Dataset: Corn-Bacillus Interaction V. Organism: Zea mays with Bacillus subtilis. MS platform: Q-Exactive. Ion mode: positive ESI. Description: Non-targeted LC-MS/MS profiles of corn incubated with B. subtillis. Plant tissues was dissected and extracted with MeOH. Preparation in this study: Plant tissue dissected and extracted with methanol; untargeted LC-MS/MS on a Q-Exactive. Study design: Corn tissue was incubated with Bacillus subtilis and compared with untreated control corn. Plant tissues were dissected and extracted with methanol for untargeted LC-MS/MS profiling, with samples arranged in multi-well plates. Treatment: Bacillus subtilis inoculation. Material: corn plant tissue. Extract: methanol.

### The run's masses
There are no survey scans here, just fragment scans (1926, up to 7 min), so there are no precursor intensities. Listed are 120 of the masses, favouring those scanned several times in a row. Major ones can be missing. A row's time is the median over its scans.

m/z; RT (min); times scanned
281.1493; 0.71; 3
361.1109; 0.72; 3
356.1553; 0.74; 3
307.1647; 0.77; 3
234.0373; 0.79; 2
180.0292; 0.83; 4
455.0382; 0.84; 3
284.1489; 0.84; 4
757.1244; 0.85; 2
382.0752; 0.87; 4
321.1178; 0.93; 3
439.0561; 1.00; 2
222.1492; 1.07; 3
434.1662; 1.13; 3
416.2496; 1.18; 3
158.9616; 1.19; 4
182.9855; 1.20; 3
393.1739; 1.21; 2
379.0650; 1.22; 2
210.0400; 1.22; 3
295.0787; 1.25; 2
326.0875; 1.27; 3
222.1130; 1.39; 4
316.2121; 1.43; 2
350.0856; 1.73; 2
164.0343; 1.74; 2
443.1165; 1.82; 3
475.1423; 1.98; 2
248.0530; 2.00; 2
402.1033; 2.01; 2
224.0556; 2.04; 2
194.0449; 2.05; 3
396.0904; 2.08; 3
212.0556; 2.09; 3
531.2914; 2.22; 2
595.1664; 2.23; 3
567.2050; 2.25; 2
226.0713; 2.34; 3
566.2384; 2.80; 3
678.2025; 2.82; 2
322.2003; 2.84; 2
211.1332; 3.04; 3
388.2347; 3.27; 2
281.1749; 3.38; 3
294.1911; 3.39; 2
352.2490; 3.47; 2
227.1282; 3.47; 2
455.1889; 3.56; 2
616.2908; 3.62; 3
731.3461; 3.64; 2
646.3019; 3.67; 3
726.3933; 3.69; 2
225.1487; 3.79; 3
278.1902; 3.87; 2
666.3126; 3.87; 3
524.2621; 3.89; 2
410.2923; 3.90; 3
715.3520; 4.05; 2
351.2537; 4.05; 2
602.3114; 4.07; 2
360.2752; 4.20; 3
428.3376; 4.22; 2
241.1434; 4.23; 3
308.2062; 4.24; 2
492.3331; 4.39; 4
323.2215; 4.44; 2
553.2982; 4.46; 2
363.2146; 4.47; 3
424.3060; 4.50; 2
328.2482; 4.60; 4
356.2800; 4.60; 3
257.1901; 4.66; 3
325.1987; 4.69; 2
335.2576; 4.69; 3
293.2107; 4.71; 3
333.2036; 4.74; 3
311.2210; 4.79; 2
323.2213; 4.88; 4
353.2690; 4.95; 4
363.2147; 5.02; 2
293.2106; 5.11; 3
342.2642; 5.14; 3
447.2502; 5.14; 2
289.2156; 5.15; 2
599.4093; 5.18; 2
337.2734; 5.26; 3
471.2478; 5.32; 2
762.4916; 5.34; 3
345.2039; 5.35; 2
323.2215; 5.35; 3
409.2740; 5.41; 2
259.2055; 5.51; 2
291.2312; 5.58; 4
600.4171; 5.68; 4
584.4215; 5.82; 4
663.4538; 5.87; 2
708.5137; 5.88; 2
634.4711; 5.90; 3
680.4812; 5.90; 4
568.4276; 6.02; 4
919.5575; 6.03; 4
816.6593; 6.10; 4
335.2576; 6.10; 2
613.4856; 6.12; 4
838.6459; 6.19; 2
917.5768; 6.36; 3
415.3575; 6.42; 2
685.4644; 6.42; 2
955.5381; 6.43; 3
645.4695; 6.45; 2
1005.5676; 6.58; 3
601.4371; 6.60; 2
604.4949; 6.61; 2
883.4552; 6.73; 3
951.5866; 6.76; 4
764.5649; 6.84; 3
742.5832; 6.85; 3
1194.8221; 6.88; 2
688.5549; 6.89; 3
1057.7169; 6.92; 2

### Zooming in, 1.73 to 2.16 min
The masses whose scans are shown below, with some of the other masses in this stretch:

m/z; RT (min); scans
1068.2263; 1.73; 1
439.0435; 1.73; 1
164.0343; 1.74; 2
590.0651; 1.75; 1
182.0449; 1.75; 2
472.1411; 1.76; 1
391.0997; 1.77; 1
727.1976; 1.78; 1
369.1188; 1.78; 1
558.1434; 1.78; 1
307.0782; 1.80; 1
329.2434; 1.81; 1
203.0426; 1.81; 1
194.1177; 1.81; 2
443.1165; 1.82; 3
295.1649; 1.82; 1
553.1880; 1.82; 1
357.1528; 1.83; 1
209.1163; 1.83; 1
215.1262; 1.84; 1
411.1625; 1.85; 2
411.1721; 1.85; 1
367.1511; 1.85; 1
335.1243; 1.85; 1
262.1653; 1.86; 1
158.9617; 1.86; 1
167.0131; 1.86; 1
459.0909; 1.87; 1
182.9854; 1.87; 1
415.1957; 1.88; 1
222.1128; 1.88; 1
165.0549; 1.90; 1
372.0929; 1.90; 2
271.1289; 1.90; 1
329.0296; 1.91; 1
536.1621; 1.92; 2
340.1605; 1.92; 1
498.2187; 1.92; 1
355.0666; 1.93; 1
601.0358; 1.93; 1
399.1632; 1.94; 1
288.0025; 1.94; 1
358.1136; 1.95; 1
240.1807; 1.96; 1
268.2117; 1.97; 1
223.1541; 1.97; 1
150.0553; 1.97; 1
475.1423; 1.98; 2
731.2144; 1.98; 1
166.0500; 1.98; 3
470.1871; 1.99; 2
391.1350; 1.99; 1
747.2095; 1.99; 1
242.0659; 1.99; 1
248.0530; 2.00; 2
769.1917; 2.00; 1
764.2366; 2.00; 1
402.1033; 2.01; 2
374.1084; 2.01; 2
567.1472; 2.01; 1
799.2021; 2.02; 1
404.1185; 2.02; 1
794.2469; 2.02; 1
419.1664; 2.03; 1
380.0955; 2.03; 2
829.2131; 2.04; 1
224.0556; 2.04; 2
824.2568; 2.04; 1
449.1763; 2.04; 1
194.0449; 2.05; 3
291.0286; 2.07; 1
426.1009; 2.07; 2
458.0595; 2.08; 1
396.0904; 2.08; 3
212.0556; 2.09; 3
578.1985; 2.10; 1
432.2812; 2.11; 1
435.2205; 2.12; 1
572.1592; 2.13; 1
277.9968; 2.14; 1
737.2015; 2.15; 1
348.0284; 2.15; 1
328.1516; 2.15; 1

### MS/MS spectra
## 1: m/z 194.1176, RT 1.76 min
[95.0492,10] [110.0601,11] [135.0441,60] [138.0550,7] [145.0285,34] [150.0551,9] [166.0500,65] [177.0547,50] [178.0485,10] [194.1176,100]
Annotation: Ion formula probably C11H16NO2+.

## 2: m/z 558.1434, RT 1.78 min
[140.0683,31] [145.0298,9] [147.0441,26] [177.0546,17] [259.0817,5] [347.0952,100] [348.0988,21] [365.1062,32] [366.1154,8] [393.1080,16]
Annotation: Ion C21H29NNaO15+, likely [M+Na]+ of C21H29NO15; structure open.
Candidates for C21H29NO15 [M+Na]+, with the chance of each: 7% COc1ccc2c(c1)OC(OC1OC(COC3OC(CO)C(O)C(O)C3O)C(O)C(O)C1O)C(=O)N2O (in silico) | 5% COc1ccc2c(c1)OC(OC1OC(CO)C(OC3OC(CO)C(O)C(O)C3O)C(O)C1O)C(=O)N2O (in silico) | 88% none of these
Annotated peaks: 140.0683 C5H11NNaO2+ | 147.0441 C9H7O2+ | 177.0546 C10H9O3+ | 259.0817 C11H15O7+ | 347.0952 C12H20NaO10+ | 366.1154 C15H21NNaO8+ | 393.1080 C18H19NO9+•

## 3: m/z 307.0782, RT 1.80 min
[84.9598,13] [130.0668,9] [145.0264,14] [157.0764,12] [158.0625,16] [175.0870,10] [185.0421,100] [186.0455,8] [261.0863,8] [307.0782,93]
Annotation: Tentatively Benzoyl-beta-D-glucoside, O=C(OC1OC(CO)C(O)C(O)C1O)c1ccccc1 or a related isomer (C13H16O7, [M+Na]+). This ion alone may not settle the call.
Annotated peaks: 145.0264 C7H6NaO2+ | 185.0421 C6H10NaO5+ | 307.0782 C13H16NaO7+ precursor

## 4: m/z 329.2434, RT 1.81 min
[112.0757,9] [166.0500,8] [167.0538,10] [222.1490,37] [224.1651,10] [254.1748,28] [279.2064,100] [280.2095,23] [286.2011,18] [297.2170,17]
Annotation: Ion formula probably C17H33N2O4+.
Annotated peaks: 112.0757 C6H10NO+ | 166.0500 C8H8NO3+ | 224.1651 C13H22NO2+ | 254.1748 C14H24NO3+ (C3H9NO lost) | 279.2064 C16H27N2O2+ | 286.2011 C15H28NO4+ (C2H5N lost) | 297.2170 C16H29N2O3+ (CH4O lost)

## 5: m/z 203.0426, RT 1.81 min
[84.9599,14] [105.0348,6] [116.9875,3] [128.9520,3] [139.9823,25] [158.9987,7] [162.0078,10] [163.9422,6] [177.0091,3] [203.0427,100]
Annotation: Likely inorganic or metal-containing ion. A better scan would help confirm this.

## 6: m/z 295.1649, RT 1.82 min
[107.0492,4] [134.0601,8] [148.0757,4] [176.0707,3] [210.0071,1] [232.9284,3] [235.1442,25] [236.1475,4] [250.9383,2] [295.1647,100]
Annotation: Tentatively H-Tyr-Leu-OH, CC(C)CC(NC(=O)C(N)Cc1ccc(O)cc1)C(=O)O or a related isomer (C15H22N2O4, [M+H]+). A better scan would help confirm this.
Candidates for C15H22N2O4 [M+H]+, with the chance of each: 5% H-Tyr-Leu-OH, CC(C)CC(NC(=O)C(N)Cc1ccc(O)cc1)C(=O)O | 5% H-Tyr-Ile-OH, CCC(C)C(NC(=O)C(N)Cc1ccc(O)cc1)C(=O)O | 3% CCCCC(NC(=O)C(N)Cc1ccc(O)cc1)C(=O)O | 87% none of these
Annotated peaks: 107.0492 C7H7O+ | 134.0601 C8H8NO+ | 148.0757 C9H10NO+ | 176.0707 C10H10NO2+ | 235.1442 C13H19N2O2+ (C2H4O2 lost) | 295.1647 C15H23N2O4+ precursor

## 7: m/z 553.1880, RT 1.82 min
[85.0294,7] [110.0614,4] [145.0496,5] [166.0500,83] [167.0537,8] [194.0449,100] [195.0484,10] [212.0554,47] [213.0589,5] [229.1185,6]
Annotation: Comes out with scan 2, and the two masses fit one molecule, C21H29NO15, as [M+Na]+ there and [M+NH4]+ here. Tentatively DIBOA dihexose, COc1ccc2c(c1)OC(OC1OC(CO)C(O)C(OC3OC(CO)C(O)C(O)C3O)C1O)C(=O)N2O or a related isomer (C21H29NO15, [M+NH4]+). Class: Benzoxazines.
Candidates for C21H29NO15 [M+NH4]+, with the chance of each: 26% DIBOA dihexose, COc1ccc2c(c1)OC(OC1OC(CO)C(O)C(OC3OC(CO)C(O)C(O)C3O)C1O)C(=O)N2O | 13% COc1ccc2c(c1)OC(OC1OC(CO)C(O)C(O)C1O)C(=O)N2OC1OC(CO)C(O)C(O)C1O | 5% COc1ccc2c(c1)OC(OC1OC(COC3OC(CO)C(O)C(O)C3O)C(O)C(O)C1O)C(=O)N2O (in silico) | 3% COc1ccc2c(c1)OC(OC1OC(CO)C(OC3OC(CO)C(O)C(O)C3O)C(O)C1O)C(=O)N2O (in silico) | 3% DIMBOA + O-Hex-Hex, COc1ccc2c(c1)OC(OC1OC(CO)C(O)C(O)C1OC1OC(CO)C(O)C(O)C1O)C(=O)N2O (in silico) | 50% none of these
Annotated peaks: 85.0294 C4H5O2+ | 145.0496 C6H9O4+ | 166.0500 C8H8NO3+ | 194.0449 C9H8NO4+ | 212.0554 C9H10NO5+ | 229.1185 C10H17N2O4+

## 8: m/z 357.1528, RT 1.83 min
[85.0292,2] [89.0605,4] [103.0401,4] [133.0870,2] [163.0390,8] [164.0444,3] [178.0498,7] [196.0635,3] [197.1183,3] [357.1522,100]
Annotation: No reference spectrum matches. No confident formula. Fragments with one fitting formula: 89.0605 C4H9O2+, 85.0292 C4H5O2+. Possible markers: 89.0605 (polyethylene glycol unit).

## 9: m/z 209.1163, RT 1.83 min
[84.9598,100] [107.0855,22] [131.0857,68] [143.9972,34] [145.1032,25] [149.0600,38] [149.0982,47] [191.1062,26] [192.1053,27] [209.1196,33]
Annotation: Ion formula probably C12H17O3+. A better scan would help confirm this. Much of the strong signal is not assigned to this ion.

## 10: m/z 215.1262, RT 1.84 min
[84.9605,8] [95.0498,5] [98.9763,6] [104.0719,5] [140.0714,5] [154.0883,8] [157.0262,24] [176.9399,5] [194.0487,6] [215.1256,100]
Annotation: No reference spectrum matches. No confident formula. Fragments with one fitting formula: 140.0714 C7H10NO2+.

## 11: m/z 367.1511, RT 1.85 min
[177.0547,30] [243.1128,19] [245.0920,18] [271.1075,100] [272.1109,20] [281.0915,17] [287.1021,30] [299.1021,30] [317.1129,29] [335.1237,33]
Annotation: Ion C17H23N2O7+, likely [M+H]+ of C17H22N2O7; structure open.
Annotated peaks: 177.0547 C10H9O3+ | 243.1128 C14H15N2O2+ | 245.0920 C13H13N2O3+ | 271.1075 C15H15N2O3+ | 281.0915 C16H13N2O3+ | 287.1021 C15H15N2O4+ | 299.1021 C16H15N2O4+ | 317.1129 C16H17N2O5+ | 335.1237 C16H19N2O6+ (CH4O lost)

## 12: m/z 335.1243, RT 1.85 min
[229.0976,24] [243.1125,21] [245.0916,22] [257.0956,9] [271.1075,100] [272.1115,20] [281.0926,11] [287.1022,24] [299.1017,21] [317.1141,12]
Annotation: Ion C16H19N2O6+, likely [M+H]+ of C16H18N2O6; structure open.
Annotated peaks: 229.0976 C13H13N2O2+ | 243.1125 C14H15N2O2+ (C2H4O4 lost) | 245.0916 C13H13N2O3+ (C3H6O3 lost) | 271.1075 C15H15N2O3+ (CH2O2 + H2O lost) | 281.0926 C16H13N2O3+ (3 H2O lost) | 287.1022 C15H15N2O4+ (CH4O2 lost) | 299.1017 C16H15N2O4+ (2 H2O lost) | 317.1141 C16H17N2O5+ (H2O lost)

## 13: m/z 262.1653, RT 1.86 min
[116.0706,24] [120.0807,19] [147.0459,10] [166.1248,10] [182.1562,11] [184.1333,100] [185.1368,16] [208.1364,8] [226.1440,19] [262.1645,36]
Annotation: Ion C12H24NO5+, likely [M+H]+ of C12H23NO5; structure open. A better scan would help confirm this.
Annotated peaks: 116.0706 C5H10NO2+ | 120.0807 C8H10N+ | 184.1333 C10H18NO2+ (C2H6O3 lost) | 226.1440 C12H20NO3+ (2 H2O lost) | 262.1645 C12H24NO5+ precursor

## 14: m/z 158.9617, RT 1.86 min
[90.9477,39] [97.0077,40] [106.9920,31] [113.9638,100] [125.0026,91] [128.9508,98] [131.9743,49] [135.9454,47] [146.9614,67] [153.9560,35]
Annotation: Likely salt cluster ion.

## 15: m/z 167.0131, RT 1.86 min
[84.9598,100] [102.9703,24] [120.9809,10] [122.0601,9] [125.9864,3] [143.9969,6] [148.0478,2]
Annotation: Likely inorganic or metal-containing ion.

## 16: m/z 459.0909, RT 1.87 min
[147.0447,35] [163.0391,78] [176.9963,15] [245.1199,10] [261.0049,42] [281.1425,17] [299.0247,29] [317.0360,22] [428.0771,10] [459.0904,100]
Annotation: Ion formula probably C17H24KO12+. This ion alone may not settle the call.
Annotated peaks: 147.0447 C9H7O2+ | 163.0391 C9H7O3+ | 299.0247 C8H11O12+ | 459.0904 C17H24KO12+ precursor

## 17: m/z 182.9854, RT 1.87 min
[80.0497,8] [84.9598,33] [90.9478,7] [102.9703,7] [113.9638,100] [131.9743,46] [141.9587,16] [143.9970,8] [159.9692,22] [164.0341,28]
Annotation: Likely inorganic or metal-containing ion.

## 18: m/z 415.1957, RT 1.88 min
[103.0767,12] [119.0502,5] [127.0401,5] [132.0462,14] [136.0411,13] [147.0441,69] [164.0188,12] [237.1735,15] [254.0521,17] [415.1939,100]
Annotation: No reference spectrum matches. No confident formula.

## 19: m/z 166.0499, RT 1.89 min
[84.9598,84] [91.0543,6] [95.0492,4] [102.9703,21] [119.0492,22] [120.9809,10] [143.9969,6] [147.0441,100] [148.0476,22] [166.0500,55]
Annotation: Likely calcium adduct ion: CaC3H11N4Na+.

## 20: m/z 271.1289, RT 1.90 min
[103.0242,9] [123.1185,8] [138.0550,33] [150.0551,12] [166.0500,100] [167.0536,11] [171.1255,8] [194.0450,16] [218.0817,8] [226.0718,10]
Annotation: Ion formula probably C12H19N2O5+.
Candidates for C12H15NO5 [M+NH4]+, with the chance of each: 11% CCOC1Oc2cc(OC)ccc2N(OC)C1=O (in silico) | 89% none of these
Annotated peaks: 138.0550 C7H8NO2+ | 150.0551 C8H8NO2+ | 166.0500 C8H8NO3+ | 194.0450 C9H8NO4+ | 218.0817 C12H12NO3+ (2 H2O + NH3 lost) | 226.0718 C10H12NO5+ (C2H7N lost)

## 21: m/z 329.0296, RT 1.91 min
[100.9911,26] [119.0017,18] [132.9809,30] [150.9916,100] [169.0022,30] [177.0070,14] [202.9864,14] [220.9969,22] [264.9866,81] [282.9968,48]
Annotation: Likely calcium adduct ion: CaC10H13N2O8+.

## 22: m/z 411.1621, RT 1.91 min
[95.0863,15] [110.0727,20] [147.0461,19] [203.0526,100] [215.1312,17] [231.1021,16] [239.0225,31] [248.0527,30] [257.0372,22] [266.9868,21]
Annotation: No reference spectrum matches. No confident formula. Fragments with one fitting formula: 95.0863 C7H11+.

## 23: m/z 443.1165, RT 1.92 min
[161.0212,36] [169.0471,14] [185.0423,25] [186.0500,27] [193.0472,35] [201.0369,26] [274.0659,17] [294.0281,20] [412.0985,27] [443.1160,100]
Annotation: Ion C17H24NaO12+, likely [M+Na]+ of C17H24O12; structure open. A better scan would help confirm this.
Annotated peaks: 161.0212 C7H6NaO3+ | 169.0471 C6H10NaO4+ | 185.0423 C6H10NaO5+ | 193.0472 C8H10NaO4+ | 201.0369 C6H10NaO6+ | 412.0985 C16H21NaO11+• | 443.1160 C17H24NaO12+ precursor

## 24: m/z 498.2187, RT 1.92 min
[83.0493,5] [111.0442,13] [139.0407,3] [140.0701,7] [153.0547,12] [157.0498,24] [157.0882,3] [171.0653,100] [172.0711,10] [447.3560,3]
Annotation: Ion C20H36NO13+, likely [M+NH4]+ of C20H32O13; structure open.
Annotated peaks: 83.0493 C5H7O+ | 111.0442 C6H7O2+ | 153.0547 C8H9O3+ | 157.0498 C7H9O4+ | 171.0653 C8H11O4+

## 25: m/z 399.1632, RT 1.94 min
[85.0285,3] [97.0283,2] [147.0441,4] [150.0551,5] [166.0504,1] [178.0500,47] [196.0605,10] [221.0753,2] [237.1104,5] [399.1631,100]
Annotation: Ion formula probably C17H28NaO9+. This ion alone may not settle the call.

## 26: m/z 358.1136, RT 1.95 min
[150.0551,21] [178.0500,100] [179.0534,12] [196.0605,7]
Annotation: Likely HMBOA + O-Hex, COc1ccc2c(c1)OC(OC1OC(CO)C(O)C(O)C1O)C(=O)N2 or a close isomer (C15H19NO9, [M+H]+).
Annotated peaks: 150.0551 C8H8NO2+ | 178.0500 C9H8NO3+ | 196.0605 C9H10NO4+

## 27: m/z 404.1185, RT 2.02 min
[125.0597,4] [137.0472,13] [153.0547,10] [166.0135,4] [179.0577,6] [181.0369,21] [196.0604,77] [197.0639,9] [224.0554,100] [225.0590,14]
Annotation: Tentatively COc1ccc2c(c1OC)OC(OC1OC(CO)C(O)C(O)C1O)C(=O)N2O or a related isomer (C16H21NO11, [M+H]+). Class: Organooxygen compounds.
Annotated peaks: 137.0472 C7H7NO2+• | 153.0547 C8H9O3+ | 181.0369 C8H7NO4+• | 196.0604 C9H10NO4+ | 224.0554 C10H10NO5+

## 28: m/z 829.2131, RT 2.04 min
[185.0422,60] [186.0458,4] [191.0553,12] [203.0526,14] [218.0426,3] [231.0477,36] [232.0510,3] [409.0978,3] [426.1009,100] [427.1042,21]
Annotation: Elutes with scan 27, and the two masses fit one molecule, C16H21NO11, as [M+H]+ there and [2M+Na]+ here. The ion is then C32H42N2NaO22+.
Annotated peaks: 185.0422 C6H10NaO5+ | 191.0553 C7H11O6+ | 203.0526 C6H12NaO6+ | 231.0477 C7H12NaO7+

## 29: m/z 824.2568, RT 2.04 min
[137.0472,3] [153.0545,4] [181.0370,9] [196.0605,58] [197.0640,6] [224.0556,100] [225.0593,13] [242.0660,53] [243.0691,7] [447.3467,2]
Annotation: Appears at about the same time as scan 27, and together they fit one molecule, C16H21NO11, as [M+H]+ there and [2M+NH4]+ here. So this ion is probably C32H46N3O22+.
Annotated peaks: 196.0605 C9H10NO4+ | 224.0556 C10H10NO5+ | 242.0660 C10H12NO6+

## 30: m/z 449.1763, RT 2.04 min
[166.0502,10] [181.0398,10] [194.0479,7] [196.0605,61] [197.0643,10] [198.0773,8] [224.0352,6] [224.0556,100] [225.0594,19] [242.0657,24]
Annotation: Ion C18H29N2O11+, likely [M+NH4]+ of C18H25NO11; structure open.
Annotated peaks: 166.0502 C8H8NO3+ | 196.0605 C9H10NO4+ | 198.0773 C9H12NO4+ | 224.0556 C10H10NO5+ | 242.0657 C10H12NO6+

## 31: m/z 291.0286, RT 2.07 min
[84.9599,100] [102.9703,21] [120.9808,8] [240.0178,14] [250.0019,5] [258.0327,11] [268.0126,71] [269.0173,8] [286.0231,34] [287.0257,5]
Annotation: Likely calcium adduct ion: CaC11H11N2O5+.

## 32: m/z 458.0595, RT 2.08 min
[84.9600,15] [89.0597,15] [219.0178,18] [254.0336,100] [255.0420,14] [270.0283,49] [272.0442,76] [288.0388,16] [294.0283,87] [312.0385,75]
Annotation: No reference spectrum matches. No confident formula. Fragments with one fitting formula: 89.0597 C4H9O2+.

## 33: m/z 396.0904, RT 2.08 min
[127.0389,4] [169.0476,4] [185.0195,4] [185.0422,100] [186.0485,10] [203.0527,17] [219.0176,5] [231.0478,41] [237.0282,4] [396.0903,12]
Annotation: Tentatively DIMBOA + O-Hex, COc1ccc2c(c1)OC(OC1OC(CO)C(O)C(O)C1O)C(=O)N2O or a related isomer (C15H19NO10, [M+Na]+). A better scan would help confirm this.
Annotated peaks: 127.0389 C6H7O3+ | 185.0422 C6H10NaO5+ | 203.0527 C6H12NaO6+ | 231.0478 C7H12NaO7+ | 396.0903 C15H19NNaO10+ precursor

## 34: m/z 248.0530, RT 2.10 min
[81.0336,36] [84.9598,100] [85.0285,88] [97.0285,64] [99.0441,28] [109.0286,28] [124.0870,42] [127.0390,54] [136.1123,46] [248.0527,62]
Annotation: Ion formula probably C10H11NNaO5+. A better scan would help confirm this.

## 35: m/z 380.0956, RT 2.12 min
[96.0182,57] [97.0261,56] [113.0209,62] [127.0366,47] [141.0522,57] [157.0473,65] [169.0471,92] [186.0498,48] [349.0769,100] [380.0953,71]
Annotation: Elutes with scan 26, and together they fit one molecule, C15H19NO9, as [M+H]+ there and [M+Na]+ here. The ion is then C15H19NNaO9+.
Candidates for C15H19NO9 [M+Na]+, with the chance of each: 45% CON1C(=O)C(OC2OC(CO)C(O)C(O)C2O)Oc2ccccc21 | 55% none of these
Annotated peaks: 97.0261 C3H6NaO2+ | 113.0209 C3H6NaO3+ | 127.0366 C4H8NaO3+ | 141.0522 C5H10NaO3+ | 157.0473 C5H10NaO4+ | 169.0471 C6H10NaO4+ | 349.0769 C14H16NNaO8+• | 380.0953 C15H19NNaO9+ precursor

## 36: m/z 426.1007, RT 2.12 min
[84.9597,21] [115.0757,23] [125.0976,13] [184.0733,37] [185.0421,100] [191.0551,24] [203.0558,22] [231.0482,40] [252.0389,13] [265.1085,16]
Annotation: Appears at about the same time as scan 27, and together they fit one molecule, C16H21NO11, as [M+H]+ there and [M+Na]+ here. From this scan alone: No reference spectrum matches. No confident formula. Fragments with one fitting formula: 115.0757 C6H11O2+.

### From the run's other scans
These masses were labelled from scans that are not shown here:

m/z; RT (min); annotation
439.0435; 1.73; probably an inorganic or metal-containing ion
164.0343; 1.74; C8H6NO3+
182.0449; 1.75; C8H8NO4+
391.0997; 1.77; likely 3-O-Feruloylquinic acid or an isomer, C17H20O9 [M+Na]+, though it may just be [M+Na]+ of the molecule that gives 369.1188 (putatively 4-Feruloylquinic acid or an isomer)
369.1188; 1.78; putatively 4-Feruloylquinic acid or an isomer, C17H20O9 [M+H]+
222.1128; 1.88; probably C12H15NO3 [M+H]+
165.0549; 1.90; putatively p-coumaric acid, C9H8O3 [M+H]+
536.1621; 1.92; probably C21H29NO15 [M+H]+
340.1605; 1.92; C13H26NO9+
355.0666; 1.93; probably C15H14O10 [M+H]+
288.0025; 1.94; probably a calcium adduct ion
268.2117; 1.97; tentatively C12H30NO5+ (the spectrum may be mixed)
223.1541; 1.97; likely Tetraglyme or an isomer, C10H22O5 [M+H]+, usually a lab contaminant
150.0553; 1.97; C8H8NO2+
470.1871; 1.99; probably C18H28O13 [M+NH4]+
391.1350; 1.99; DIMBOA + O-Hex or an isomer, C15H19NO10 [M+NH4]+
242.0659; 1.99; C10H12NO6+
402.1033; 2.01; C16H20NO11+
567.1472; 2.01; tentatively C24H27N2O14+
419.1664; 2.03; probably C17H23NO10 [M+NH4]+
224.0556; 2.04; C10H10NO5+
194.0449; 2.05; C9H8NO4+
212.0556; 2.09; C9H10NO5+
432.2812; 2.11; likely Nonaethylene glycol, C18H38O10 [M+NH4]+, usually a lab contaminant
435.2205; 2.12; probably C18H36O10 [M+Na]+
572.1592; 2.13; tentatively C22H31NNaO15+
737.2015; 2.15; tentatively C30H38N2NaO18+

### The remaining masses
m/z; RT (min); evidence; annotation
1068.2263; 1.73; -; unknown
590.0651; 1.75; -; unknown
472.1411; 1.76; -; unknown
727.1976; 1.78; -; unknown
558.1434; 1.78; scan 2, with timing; probably [M+Na]+ of the molecule that gives 553.1880 (tentatively DIBOA dihexose or an isomer)
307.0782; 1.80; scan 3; tentatively Benzoyl-beta-D-glucoside or an isomer, C13H16O7 [M+Na]+
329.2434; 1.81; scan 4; tentatively C17H33N2O4+
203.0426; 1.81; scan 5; probably an inorganic or metal-containing ion
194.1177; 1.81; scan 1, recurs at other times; tentatively C11H16NO2+ (perhaps background, or a peak's tail)
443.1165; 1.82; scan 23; probably C17H24O12 [M+Na]+
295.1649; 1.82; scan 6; tentatively H-Tyr-Leu-OH or an isomer, C15H22N2O4 [M+H]+
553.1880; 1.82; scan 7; tentatively DIBOA dihexose or an isomer, C21H29NO15 [M+NH4]+
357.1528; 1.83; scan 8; unknown
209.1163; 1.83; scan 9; tentatively C12H17O3+ (the spectrum may be mixed)
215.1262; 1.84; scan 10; unknown
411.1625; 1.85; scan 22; unknown
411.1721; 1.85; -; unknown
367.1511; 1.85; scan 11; probably C17H22N2O7 [M+H]+
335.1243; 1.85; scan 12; probably C16H18N2O6 [M+H]+
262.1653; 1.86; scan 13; probably C12H23NO5 [M+H]+
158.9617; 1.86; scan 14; probably a salt cluster ion
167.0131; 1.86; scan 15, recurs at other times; probably an inorganic or metal-containing ion (perhaps background, or a peak's tail)
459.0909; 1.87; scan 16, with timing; probably [M+K]+ of the molecule that gives 443.1165 (C17H24O12)
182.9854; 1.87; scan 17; probably an inorganic or metal-containing ion
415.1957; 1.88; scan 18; unknown
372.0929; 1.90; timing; probably [M+NH4]+ of the molecule that gives 355.0666 (C15H14O10)
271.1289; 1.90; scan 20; tentatively C12H19N2O5+
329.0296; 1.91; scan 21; probably a calcium adduct ion
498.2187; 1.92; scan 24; probably C20H32O13 [M+NH4]+
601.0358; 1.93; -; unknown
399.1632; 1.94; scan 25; tentatively C17H28NaO9+
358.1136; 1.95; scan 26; likely HMBOA + O-Hex or an isomer, C15H19NO9 [M+H]+
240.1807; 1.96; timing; probably [M+NH4]+ of the molecule that gives 223.1541 (likely Tetraglyme or an isomer), usually a lab contaminant
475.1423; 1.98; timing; probably [M+Na]+ of the molecule that gives 470.1871 (C18H28O13)
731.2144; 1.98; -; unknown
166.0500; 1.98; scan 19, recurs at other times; probably a calcium adduct ion (perhaps background, or a peak's tail)
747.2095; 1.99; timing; probably [2M+H]+ of the molecule that gives 391.1350 (DIMBOA + O-Hex or an isomer)
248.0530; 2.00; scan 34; tentatively C10H11NNaO5+
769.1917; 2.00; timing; probably [2M+Na]+ of the molecule that gives 391.1350 (DIMBOA + O-Hex or an isomer)
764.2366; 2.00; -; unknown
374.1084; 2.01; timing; probably [M+H]+ of the molecule that gives 391.1350 (DIMBOA + O-Hex or an isomer)
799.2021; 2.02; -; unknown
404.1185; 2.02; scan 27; tentatively COc1ccc2c(c1OC)OC(OC1OC(CO)C(O)C(O)C1O)C(=O)N2O or an isomer, C16H21NO11 [M+H]+
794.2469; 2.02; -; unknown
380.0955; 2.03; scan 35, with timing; probably [M+Na]+ of the molecule that gives 358.1136 (likely HMBOA + O-Hex or an isomer)
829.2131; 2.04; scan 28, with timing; probably [2M+Na]+ of the molecule that gives 404.1185 (C16H21NO11)
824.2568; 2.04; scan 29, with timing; probably [2M+NH4]+ of the molecule that gives 404.1185 (C16H21NO11)
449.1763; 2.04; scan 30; probably C18H25NO11 [M+NH4]+
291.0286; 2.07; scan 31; probably a calcium adduct ion
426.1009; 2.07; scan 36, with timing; probably [M+Na]+ of the molecule that gives 404.1185 (C16H21NO11)
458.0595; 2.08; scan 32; unknown
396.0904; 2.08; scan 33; tentatively DIMBOA + O-Hex or an isomer, C15H19NO10 [M+Na]+
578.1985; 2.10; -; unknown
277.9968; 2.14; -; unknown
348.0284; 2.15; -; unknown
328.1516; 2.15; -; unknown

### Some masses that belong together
- At 1.82 min, 2 masses probably come from one molecule, C17H24O12: 443.1165 [M+Na]+ and 459.0909 [M+K]+.
- At 1.82 min, 2 masses probably come from one molecule, tentatively DIBOA dihexose or an isomer (C21H29NO15): 553.1880 [M+NH4]+ and 558.1434 [M+Na]+.
- At 1.93 min, 2 masses probably come from one molecule, C15H14O10: 355.0666 [M+H]+ and 372.0929 [M+NH4]+.
- At 1.95 min, 2 masses probably come from one molecule, likely HMBOA + O-Hex or an isomer (C15H19NO9): 358.1136 [M+H]+ and 380.0955 [M+Na]+.
- At 1.97 min, 2 masses probably come from one molecule, likely Tetraglyme or an isomer (C10H22O5), usually a lab contaminant: 223.1541 [M+H]+ and 240.1807 [M+NH4]+.
- At 1.99 min, 2 masses probably come from one molecule, C18H28O13: 470.1871 [M+NH4]+ and 475.1423 [M+Na]+.
- At 1.99 min, 4 masses probably come from one molecule, DIMBOA + O-Hex or an isomer (C15H19NO10): 391.1350 [M+NH4]+, 374.1084 [M+H]+, 747.2095 [2M+H]+ and 769.1917 [2M+Na]+.
- At 2.02 min, 4 masses probably come from one molecule, tentatively COc1ccc2c(c1OC)OC(OC1OC(CO)C(O)C(O)C1O)C(=O)N2O or an isomer (C16H21NO11): 404.1185 [M+H]+, 426.1009 [M+Na]+, 829.2131 [2M+Na]+ and 824.2568 [2M+NH4]+.